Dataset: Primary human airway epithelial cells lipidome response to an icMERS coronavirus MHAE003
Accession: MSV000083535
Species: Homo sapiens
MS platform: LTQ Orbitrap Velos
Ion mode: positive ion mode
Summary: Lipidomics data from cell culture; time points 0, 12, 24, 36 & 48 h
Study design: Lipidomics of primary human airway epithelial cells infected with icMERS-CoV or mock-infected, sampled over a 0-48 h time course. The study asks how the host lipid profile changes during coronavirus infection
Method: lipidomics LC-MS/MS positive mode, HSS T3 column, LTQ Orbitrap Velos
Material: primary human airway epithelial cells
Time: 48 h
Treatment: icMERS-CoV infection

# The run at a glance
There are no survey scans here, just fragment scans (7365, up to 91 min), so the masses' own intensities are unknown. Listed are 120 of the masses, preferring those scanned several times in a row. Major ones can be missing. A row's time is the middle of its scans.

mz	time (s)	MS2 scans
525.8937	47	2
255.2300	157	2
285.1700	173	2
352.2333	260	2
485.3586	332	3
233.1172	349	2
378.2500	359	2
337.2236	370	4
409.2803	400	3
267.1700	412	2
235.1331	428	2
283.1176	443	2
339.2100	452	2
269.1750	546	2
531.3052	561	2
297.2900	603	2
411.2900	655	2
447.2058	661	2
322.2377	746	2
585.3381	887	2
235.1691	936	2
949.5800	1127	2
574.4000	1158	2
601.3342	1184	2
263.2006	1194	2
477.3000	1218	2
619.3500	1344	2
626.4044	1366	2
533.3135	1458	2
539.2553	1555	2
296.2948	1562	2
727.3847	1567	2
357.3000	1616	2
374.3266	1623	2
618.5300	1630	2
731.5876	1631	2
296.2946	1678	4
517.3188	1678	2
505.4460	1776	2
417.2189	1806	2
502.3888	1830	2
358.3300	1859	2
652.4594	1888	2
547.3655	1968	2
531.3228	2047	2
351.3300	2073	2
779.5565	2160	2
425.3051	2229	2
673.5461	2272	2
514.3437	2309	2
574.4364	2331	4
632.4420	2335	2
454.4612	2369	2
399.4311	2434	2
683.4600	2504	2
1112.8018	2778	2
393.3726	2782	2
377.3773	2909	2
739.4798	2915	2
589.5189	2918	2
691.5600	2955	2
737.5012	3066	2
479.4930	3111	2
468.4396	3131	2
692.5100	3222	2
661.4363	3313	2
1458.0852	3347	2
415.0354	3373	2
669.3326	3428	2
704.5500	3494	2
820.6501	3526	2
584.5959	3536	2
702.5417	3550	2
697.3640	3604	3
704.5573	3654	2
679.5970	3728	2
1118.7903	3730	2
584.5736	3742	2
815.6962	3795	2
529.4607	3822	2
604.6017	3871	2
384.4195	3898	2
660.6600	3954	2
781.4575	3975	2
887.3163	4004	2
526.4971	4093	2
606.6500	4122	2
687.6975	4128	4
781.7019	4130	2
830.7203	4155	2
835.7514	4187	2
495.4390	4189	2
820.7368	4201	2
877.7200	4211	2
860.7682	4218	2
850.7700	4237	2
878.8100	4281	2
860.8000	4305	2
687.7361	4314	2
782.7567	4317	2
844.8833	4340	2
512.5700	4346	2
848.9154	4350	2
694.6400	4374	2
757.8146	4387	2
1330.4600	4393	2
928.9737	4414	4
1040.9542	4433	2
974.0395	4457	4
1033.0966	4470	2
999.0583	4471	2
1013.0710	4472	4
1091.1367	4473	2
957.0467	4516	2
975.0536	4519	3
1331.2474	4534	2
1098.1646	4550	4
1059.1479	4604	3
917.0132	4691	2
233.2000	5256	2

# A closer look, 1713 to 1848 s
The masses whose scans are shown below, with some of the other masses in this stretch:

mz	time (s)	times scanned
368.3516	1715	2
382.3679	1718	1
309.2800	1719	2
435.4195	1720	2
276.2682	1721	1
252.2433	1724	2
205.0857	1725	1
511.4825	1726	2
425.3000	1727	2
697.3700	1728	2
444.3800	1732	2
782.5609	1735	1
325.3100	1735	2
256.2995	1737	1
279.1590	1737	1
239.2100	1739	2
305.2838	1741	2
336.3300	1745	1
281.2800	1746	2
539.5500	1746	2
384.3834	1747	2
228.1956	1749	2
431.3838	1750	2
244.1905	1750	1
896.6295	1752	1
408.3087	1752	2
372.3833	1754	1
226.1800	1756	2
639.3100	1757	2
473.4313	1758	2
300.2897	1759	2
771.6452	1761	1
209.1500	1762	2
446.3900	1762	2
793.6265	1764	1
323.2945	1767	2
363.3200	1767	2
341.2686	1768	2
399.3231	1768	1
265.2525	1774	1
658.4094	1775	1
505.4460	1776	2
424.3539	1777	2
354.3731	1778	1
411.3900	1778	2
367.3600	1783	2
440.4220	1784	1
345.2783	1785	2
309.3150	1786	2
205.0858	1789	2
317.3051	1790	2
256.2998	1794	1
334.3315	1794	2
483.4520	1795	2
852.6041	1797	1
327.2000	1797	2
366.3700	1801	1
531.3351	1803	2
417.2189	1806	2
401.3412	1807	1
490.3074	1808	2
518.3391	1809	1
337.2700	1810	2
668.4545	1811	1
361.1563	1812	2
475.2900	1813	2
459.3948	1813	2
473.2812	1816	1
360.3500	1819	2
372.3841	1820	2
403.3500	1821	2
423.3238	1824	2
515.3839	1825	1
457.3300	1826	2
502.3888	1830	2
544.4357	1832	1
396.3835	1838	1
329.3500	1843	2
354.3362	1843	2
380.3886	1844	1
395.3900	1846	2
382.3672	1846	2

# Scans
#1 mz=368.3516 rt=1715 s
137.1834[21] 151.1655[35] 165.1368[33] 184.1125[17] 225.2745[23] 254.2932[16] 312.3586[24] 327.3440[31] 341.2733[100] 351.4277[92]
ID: Tentative composition C23H46NO2+. This scan alone may not settle the call. Some main peaks are unassigned, so the spectrum may be mixed.

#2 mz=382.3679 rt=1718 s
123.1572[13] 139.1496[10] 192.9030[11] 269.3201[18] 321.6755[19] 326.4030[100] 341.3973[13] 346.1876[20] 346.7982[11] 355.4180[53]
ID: Tentative composition C24H48NO2+. Some main peaks are unassigned, so the spectrum may be mixed.

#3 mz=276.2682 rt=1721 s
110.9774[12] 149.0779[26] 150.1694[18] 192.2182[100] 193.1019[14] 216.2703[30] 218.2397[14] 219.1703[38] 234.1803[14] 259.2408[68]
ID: Tentative composition C19H34N+. Some main peaks are unassigned, so the spectrum may be mixed.

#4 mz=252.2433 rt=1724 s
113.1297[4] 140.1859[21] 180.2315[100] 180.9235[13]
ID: Composition C15H30N3+; not identified further. This scan alone may not settle the call. Some main peaks are unassigned, so the spectrum may be mixed.

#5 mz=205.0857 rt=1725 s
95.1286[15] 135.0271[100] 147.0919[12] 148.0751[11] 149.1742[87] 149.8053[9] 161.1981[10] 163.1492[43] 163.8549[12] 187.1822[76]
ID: Tentative composition C12H13O3+. This scan alone may not settle the call. Some main peaks are unassigned, so the spectrum may be mixed.

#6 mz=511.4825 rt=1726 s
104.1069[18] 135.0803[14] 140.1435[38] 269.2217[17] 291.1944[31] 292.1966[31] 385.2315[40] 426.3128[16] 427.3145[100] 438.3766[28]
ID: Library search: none. Formula: undetermined. Fragments with one fitting formula: 140.1435 C9H18N+, 104.1069 C5H14NO+.

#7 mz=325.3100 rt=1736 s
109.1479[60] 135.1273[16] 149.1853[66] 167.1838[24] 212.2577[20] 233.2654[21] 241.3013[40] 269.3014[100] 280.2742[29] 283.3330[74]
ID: Composition C21H41O2+; not identified further. This scan alone may not settle the call. Some main peaks are unassigned, so the spectrum may be mixed.

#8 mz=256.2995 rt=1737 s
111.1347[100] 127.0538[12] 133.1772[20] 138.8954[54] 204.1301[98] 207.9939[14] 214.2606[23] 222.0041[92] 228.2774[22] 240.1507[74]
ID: Tentative composition C17H38N+. Some main peaks are unassigned, so the spectrum may be mixed.

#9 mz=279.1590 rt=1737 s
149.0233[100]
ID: [M+H]+ of C16H22O4; a weak lead is Dibutyl phthalate, CCCCOC(=O)c1ccccc1C(=O)OCCCC or something close to it. Confidence 0.52. Class: Benzene and substituted derivatives.
Peaks: m/z 149.0233 C8H5O3+ (C8H18O lost)

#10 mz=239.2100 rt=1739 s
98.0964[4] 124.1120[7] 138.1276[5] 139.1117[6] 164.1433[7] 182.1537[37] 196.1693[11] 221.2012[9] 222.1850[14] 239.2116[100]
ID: Composition C14H27N2O+; not identified further. Confidence 0.95.
Peaks: m/z 239.2116 C14H27N2O+ precursor | m/z 222.1850 C14H24NO+ (NH3 lost) | m/z 221.2012 C14H25N2+ (H2O lost) | m/z 196.1693 C12H22NO+ (C2H5N lost) | m/z 182.1537 C11H20NO+ (C3H7N lost) | m/z 164.1433 C11H18N+ (C3H9NO lost) | m/z 139.1117 C9H15O+ (C5H12N2 lost) | m/z 138.1276 C9H16N+ (C5H11NO lost) | m/z 124.1120 C8H14N+ (C6H13NO lost) | m/z 98.0964 C6H12N+ (C8H15NO lost)

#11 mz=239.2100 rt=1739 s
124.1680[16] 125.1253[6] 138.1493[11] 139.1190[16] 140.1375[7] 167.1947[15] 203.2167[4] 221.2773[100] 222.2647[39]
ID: Composition C14H27N2O+; not identified further. This scan alone may not settle the call. Some main peaks are unassigned, so the spectrum may be mixed.

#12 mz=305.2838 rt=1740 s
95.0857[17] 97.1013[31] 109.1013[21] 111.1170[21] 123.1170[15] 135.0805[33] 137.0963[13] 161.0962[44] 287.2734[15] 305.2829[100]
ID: Composition C21H37O+; not identified further. Confidence 0.97.
Peaks: m/z 305.2829 C21H37O+ precursor | m/z 287.2734 C21H35+ (H2O lost) | m/z 137.0963 C9H13O+ (C12H24 lost) | m/z 135.0805 C9H11O+ (C12H26 lost) | m/z 123.1170 C9H15+ (C12H22O lost) | m/z 111.1170 C8H15+ (C13H22O lost) | m/z 109.1013 C8H13+ (C13H24O lost) | m/z 97.1013 C7H13+ | m/z 95.0857 C7H11+

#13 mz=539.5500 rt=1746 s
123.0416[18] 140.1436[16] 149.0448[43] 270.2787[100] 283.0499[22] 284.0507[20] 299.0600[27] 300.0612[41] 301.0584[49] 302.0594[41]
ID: Possibly a dimer of the ion at 270.2787. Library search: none. Formula: undetermined. Fragments with one fitting formula: 140.1436 C9H18N+.

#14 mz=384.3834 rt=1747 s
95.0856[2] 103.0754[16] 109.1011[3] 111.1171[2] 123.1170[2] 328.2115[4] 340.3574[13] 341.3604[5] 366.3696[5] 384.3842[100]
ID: Ion C24H50NO2+, likely [M+H]+ of C24H49NO2; structure open. Confidence 0.80.
Peaks: m/z 384.3842 C24H50NO2+ precursor | m/z 340.3574 C22H46NO+ (C2H4O lost) | m/z 123.1170 C9H15+ | m/z 111.1171 C8H15+ | m/z 109.1011 C8H13+ | m/z 103.0754 C5H11O2+ | m/z 95.0856 C7H11+

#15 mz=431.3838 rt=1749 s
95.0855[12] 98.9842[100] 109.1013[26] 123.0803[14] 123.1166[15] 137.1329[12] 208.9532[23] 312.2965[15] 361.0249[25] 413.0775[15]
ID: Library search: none. Formula: undetermined. Fragments with one fitting formula: 137.1329 C10H17+, 123.1166 C9H15+, 109.1013 C8H13+, 95.0855 C7H11+.

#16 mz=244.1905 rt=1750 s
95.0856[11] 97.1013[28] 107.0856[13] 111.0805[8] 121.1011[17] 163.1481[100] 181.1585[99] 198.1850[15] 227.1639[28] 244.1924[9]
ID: Composition C13H26NO3+; not identified further. Confidence 1.00.
Peaks: m/z 244.1924 C13H26NO3+ precursor | m/z 227.1639 C13H23O3+ (NH3 lost) | m/z 198.1850 C12H24NO+ (CH2O2 lost) | m/z 181.1585 C12H21O+ (CH5NO2 lost) | m/z 163.1481 C12H19+ | m/z 121.1011 C9H13+ | m/z 111.0805 C7H11O+ (C6H15NO2 lost) | m/z 107.0856 C8H11+ | m/z 97.1013 C7H13+ (C6H13NO3 lost) | m/z 95.0856 C7H11+ (C6H15NO3 lost)

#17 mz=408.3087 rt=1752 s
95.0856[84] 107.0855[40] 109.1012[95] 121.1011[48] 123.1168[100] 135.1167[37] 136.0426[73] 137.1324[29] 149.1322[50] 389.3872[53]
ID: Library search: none. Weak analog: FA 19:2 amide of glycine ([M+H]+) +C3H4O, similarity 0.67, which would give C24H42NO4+. Tentative formulas, best first: C24H42NO4+ 0.36. Fragments with one fitting formula: 149.1322 C11H17+, 137.1324 C10H17+, 135.1167 C10H15+, 123.1168 C9H15+, 121.1011 C9H13+, 109.1012 C8H13+, 107.0855 C8H11+, 95.0856 C7H11+.

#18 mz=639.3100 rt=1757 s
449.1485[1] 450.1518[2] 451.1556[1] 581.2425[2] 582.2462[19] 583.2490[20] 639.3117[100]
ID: Tentative composition C44H39N4O+. Confidence 0.75.
Peaks: m/z 639.3117 C44H39N4O+ precursor | m/z 583.2490 C40H31N4O+ (C4H8 lost) | m/z 581.2425 C41H31N3O+• | m/z 451.1556 C30H19N4O+ (C14H20 lost)

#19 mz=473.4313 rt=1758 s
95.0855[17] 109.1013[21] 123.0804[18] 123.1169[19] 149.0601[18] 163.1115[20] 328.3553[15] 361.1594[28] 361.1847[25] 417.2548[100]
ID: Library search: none. Formula: undetermined. Fragments with one fitting formula: 123.1169 C9H15+, 109.1013 C8H13+, 95.0855 C7H11+.

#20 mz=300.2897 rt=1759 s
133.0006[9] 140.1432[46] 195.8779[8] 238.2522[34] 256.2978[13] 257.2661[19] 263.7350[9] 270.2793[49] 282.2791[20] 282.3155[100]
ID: Tentative composition C18H38NO2+. Confidence 0.83.
Peaks: m/z 282.2791 C18H36NO+ (H2O lost) | m/z 270.2793 C17H36NO+ (CH2O lost) | m/z 238.2522 C16H32N+ (C2H6O2 lost) | m/z 140.1432 C9H18N+ (C9H20O2 lost)
Candidates for C18H37NO2 [M+H]+, with the chance of each: 2-[2-hydroxyethyl(tetradec-1-enyl)amino]ethanol, CCCCCCCCCCCCC=CN(CCO)CCO, p=0.14 | not listed, p=0.86

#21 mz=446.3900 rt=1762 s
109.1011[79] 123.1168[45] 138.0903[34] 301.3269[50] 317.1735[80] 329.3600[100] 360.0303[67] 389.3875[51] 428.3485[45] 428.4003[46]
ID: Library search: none. Formula: undetermined. Fragments with one fitting formula: 123.1168 C9H15+, 109.1011 C8H13+.

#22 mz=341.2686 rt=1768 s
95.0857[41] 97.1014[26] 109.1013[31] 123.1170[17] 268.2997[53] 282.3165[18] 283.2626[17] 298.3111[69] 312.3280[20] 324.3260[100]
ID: Tentative composition C20H37O4+. This ion alone may not settle the call. Some main peaks are unassigned, so the spectrum may be mixed.

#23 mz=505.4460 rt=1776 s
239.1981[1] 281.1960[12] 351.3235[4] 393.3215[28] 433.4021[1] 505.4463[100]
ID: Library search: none. Tentative formulas, best first: C29H61O6+ 0.52. Top candidate: [M+H]+ of C29H60O6. Under C29H61O6+: assigned product ions: 393.3215 C21H45O6+, 281.1960 C13H29O6+.

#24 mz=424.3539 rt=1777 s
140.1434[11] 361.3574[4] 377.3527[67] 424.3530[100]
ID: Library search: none. Tentative formulas, best first: C24H46N3O3+ 0.19. Fragments with one fitting formula: 140.1434 C9H18N+.

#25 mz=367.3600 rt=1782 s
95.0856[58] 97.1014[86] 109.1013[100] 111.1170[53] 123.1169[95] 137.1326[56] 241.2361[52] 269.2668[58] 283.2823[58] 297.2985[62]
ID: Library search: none. Formula: undetermined. Fragments with one fitting formula: 137.1326 C10H17+, 123.1169 C9H15+, 111.1170 C8H15+, 109.1013 C8H13+, 97.1014 C7H13+, 95.0856 C7H11+.

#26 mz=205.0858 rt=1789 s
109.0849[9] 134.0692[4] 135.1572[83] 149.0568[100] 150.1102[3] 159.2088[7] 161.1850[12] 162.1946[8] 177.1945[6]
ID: Composition C12H13O3+; not identified further. This scan alone may not settle the call. Some main peaks are unassigned, so the spectrum may be mixed.

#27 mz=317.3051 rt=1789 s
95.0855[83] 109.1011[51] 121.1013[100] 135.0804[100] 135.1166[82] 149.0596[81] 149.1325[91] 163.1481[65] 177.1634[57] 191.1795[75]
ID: A weak lead: MG O-16:0, C19H40O3, [M+H]+.

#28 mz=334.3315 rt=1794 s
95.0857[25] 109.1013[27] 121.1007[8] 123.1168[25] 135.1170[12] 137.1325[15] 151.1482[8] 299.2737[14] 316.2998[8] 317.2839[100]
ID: Tentative composition C19H44NO3+. This ion alone may not settle the call.

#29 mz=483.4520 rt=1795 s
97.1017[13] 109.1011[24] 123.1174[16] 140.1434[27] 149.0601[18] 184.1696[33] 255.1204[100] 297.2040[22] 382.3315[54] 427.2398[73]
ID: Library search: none. Formula: undetermined. Fragments with one fitting formula: 140.1434 C9H18N+, 123.1174 C9H15+, 109.1011 C8H13+, 97.1017 C7H13+.

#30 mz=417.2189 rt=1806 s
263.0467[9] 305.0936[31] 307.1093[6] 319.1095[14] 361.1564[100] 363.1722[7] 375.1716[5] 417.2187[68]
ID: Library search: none. Tentative formulas, best first: C24H34O4P+ 0.25. Precursor loses C4H8 to 361.1564.

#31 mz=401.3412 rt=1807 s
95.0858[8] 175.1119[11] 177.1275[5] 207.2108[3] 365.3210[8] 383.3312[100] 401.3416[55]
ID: Composition C27H45O2+; not identified further. Confidence 1.00.
Peaks: m/z 401.3416 C27H45O2+ precursor | m/z 383.3312 C27H43O+ (H2O lost) | m/z 365.3210 C27H41+ (2 H2O lost) | m/z 177.1275 C12H17O+ | m/z 175.1119 C12H15O+ | m/z 95.0858 C7H11+

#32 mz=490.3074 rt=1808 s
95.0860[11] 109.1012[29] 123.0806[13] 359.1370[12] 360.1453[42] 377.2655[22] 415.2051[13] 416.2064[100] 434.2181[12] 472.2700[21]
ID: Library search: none. Formula: undetermined. Fragments with one fitting formula: 109.1012 C8H13+, 95.0860 C7H11+.

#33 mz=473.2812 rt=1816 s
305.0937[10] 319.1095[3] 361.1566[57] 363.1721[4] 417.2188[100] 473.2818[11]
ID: Ion C28H42O4P+, likely [M+H]+ of C28H41O4P; structure open. Confidence 0.92.
Peaks: m/z 473.2818 C28H42O4P+ precursor | m/z 417.2188 C24H34O4P+ (C4H8 lost) | m/z 361.1566 C20H26O4P+ (C8H16 lost) | m/z 305.0937 C16H18O4P+ (C12H24 lost)
Candidates for C28H41O4P [M+H]+, with the chance of each: CC(C)(C)c1cc2c(c(C(C)(C)C)c1)OP(=O)(O)Oc1c-2cc(C(C)(C)C)cc1C(C)(C)C, p=0.49 | CCCc1cc2c(c(C(C)(C)C)c1)OP(=O)(O)Oc1c(cc(CCC)cc1C(C)(C)C)CC2, p=0.03 | not listed, p=0.48

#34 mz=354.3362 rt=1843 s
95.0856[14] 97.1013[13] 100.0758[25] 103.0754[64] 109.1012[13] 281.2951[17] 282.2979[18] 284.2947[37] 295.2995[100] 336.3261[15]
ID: Composition C22H44NO2+; not identified further. Confidence 0.99.
Peaks: m/z 336.3261 C22H42NO+ (H2O lost) | m/z 295.2995 C20H39O+ (C2H5NO lost) | m/z 284.2947 C18H38NO+ (C4H6O lost) | m/z 109.1012 C8H13+ | m/z 103.0754 C5H11O2+ | m/z 100.0758 C5H10NO+ | m/z 97.1013 C7H13+ | m/z 95.0856 C7H11+

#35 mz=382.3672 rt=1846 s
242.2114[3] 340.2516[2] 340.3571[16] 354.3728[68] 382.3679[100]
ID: Composition C24H48NO2+; not identified further. Confidence 0.99.
Peaks: m/z 382.3679 C24H48NO2+ precursor | m/z 354.3728 C23H48NO+ (CO lost) | m/z 340.3571 C22H46NO+ (C2H2O lost)

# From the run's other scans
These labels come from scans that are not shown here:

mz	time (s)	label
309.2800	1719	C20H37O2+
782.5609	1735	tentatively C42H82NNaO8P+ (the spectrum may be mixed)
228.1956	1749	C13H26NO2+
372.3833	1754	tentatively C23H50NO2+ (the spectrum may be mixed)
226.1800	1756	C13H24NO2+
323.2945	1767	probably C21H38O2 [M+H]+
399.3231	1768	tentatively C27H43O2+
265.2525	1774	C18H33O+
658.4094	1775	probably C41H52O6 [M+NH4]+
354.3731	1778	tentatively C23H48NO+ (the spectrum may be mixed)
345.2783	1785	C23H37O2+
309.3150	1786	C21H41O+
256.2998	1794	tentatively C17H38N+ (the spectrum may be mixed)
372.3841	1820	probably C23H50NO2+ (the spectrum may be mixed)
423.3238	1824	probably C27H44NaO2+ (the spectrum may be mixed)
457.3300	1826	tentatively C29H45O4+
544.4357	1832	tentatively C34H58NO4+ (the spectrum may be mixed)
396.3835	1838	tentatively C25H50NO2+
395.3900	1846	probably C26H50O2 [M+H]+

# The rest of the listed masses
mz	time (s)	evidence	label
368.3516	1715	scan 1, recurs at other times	tentatively C23H46NO2+ (the spectrum may be mixed) (perhaps background, or a peak's tail)
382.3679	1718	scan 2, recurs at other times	tentatively C24H48NO2+ (the spectrum may be mixed) (perhaps background, or a peak's tail)
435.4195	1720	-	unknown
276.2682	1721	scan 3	tentatively C19H34N+ (the spectrum may be mixed)
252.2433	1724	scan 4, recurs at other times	probably C15H30N3+ (the spectrum may be mixed) (perhaps background, or a peak's tail)
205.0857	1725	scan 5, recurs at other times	tentatively C12H13O3+ (the spectrum may be mixed) (perhaps background, or a peak's tail)
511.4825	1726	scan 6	unknown
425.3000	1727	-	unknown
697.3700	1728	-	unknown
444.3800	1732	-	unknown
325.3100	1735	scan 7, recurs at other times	probably C21H41O2+ (the spectrum may be mixed) (perhaps background, or a peak's tail)
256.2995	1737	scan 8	tentatively C17H38N+ (the spectrum may be mixed)
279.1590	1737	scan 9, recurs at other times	tentatively Dibutyl phthalate or an isomer, C16H22O4 [M+H]+, usually a lab contaminant (perhaps background, or a peak's tail)
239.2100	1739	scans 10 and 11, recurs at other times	C14H27N2O+ (perhaps background, or a peak's tail)
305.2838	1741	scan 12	C21H37O+
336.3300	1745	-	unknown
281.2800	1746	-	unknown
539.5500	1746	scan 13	unknown
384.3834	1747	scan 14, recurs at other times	probably C24H49NO2 [M+H]+ (perhaps background, or a peak's tail)
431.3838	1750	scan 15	unknown
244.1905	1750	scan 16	C13H26NO3+
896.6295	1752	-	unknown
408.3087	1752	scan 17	unknown
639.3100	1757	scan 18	tentatively C44H39N4O+
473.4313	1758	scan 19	unknown
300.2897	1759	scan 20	tentatively C18H38NO2+
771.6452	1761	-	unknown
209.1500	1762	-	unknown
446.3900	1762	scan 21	unknown
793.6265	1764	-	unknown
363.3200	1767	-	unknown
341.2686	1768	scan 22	tentatively C20H37O4+ (the spectrum may be mixed)
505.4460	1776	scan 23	unknown
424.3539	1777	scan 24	unknown
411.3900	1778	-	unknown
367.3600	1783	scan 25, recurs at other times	unknown (perhaps background, or a peak's tail)
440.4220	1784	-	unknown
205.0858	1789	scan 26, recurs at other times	probably C12H13O3+ (the spectrum may be mixed) (perhaps background, or a peak's tail)
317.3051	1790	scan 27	tentatively MG O-16:0, C19H40O3 [M+H]+
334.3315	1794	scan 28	tentatively C19H44NO3+
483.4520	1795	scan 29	unknown
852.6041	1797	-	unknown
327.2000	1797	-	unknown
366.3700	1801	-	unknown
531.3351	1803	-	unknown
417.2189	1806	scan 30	unknown
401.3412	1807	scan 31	C27H45O2+
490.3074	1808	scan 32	unknown
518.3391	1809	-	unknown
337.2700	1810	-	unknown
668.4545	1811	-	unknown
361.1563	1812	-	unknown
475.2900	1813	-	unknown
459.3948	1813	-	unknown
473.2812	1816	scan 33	probably C28H41O4P [M+H]+
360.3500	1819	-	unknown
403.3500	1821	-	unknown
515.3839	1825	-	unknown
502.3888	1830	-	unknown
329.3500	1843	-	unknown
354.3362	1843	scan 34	C22H44NO2+
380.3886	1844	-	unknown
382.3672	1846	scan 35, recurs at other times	C24H48NO2+ (perhaps background, or a peak's tail)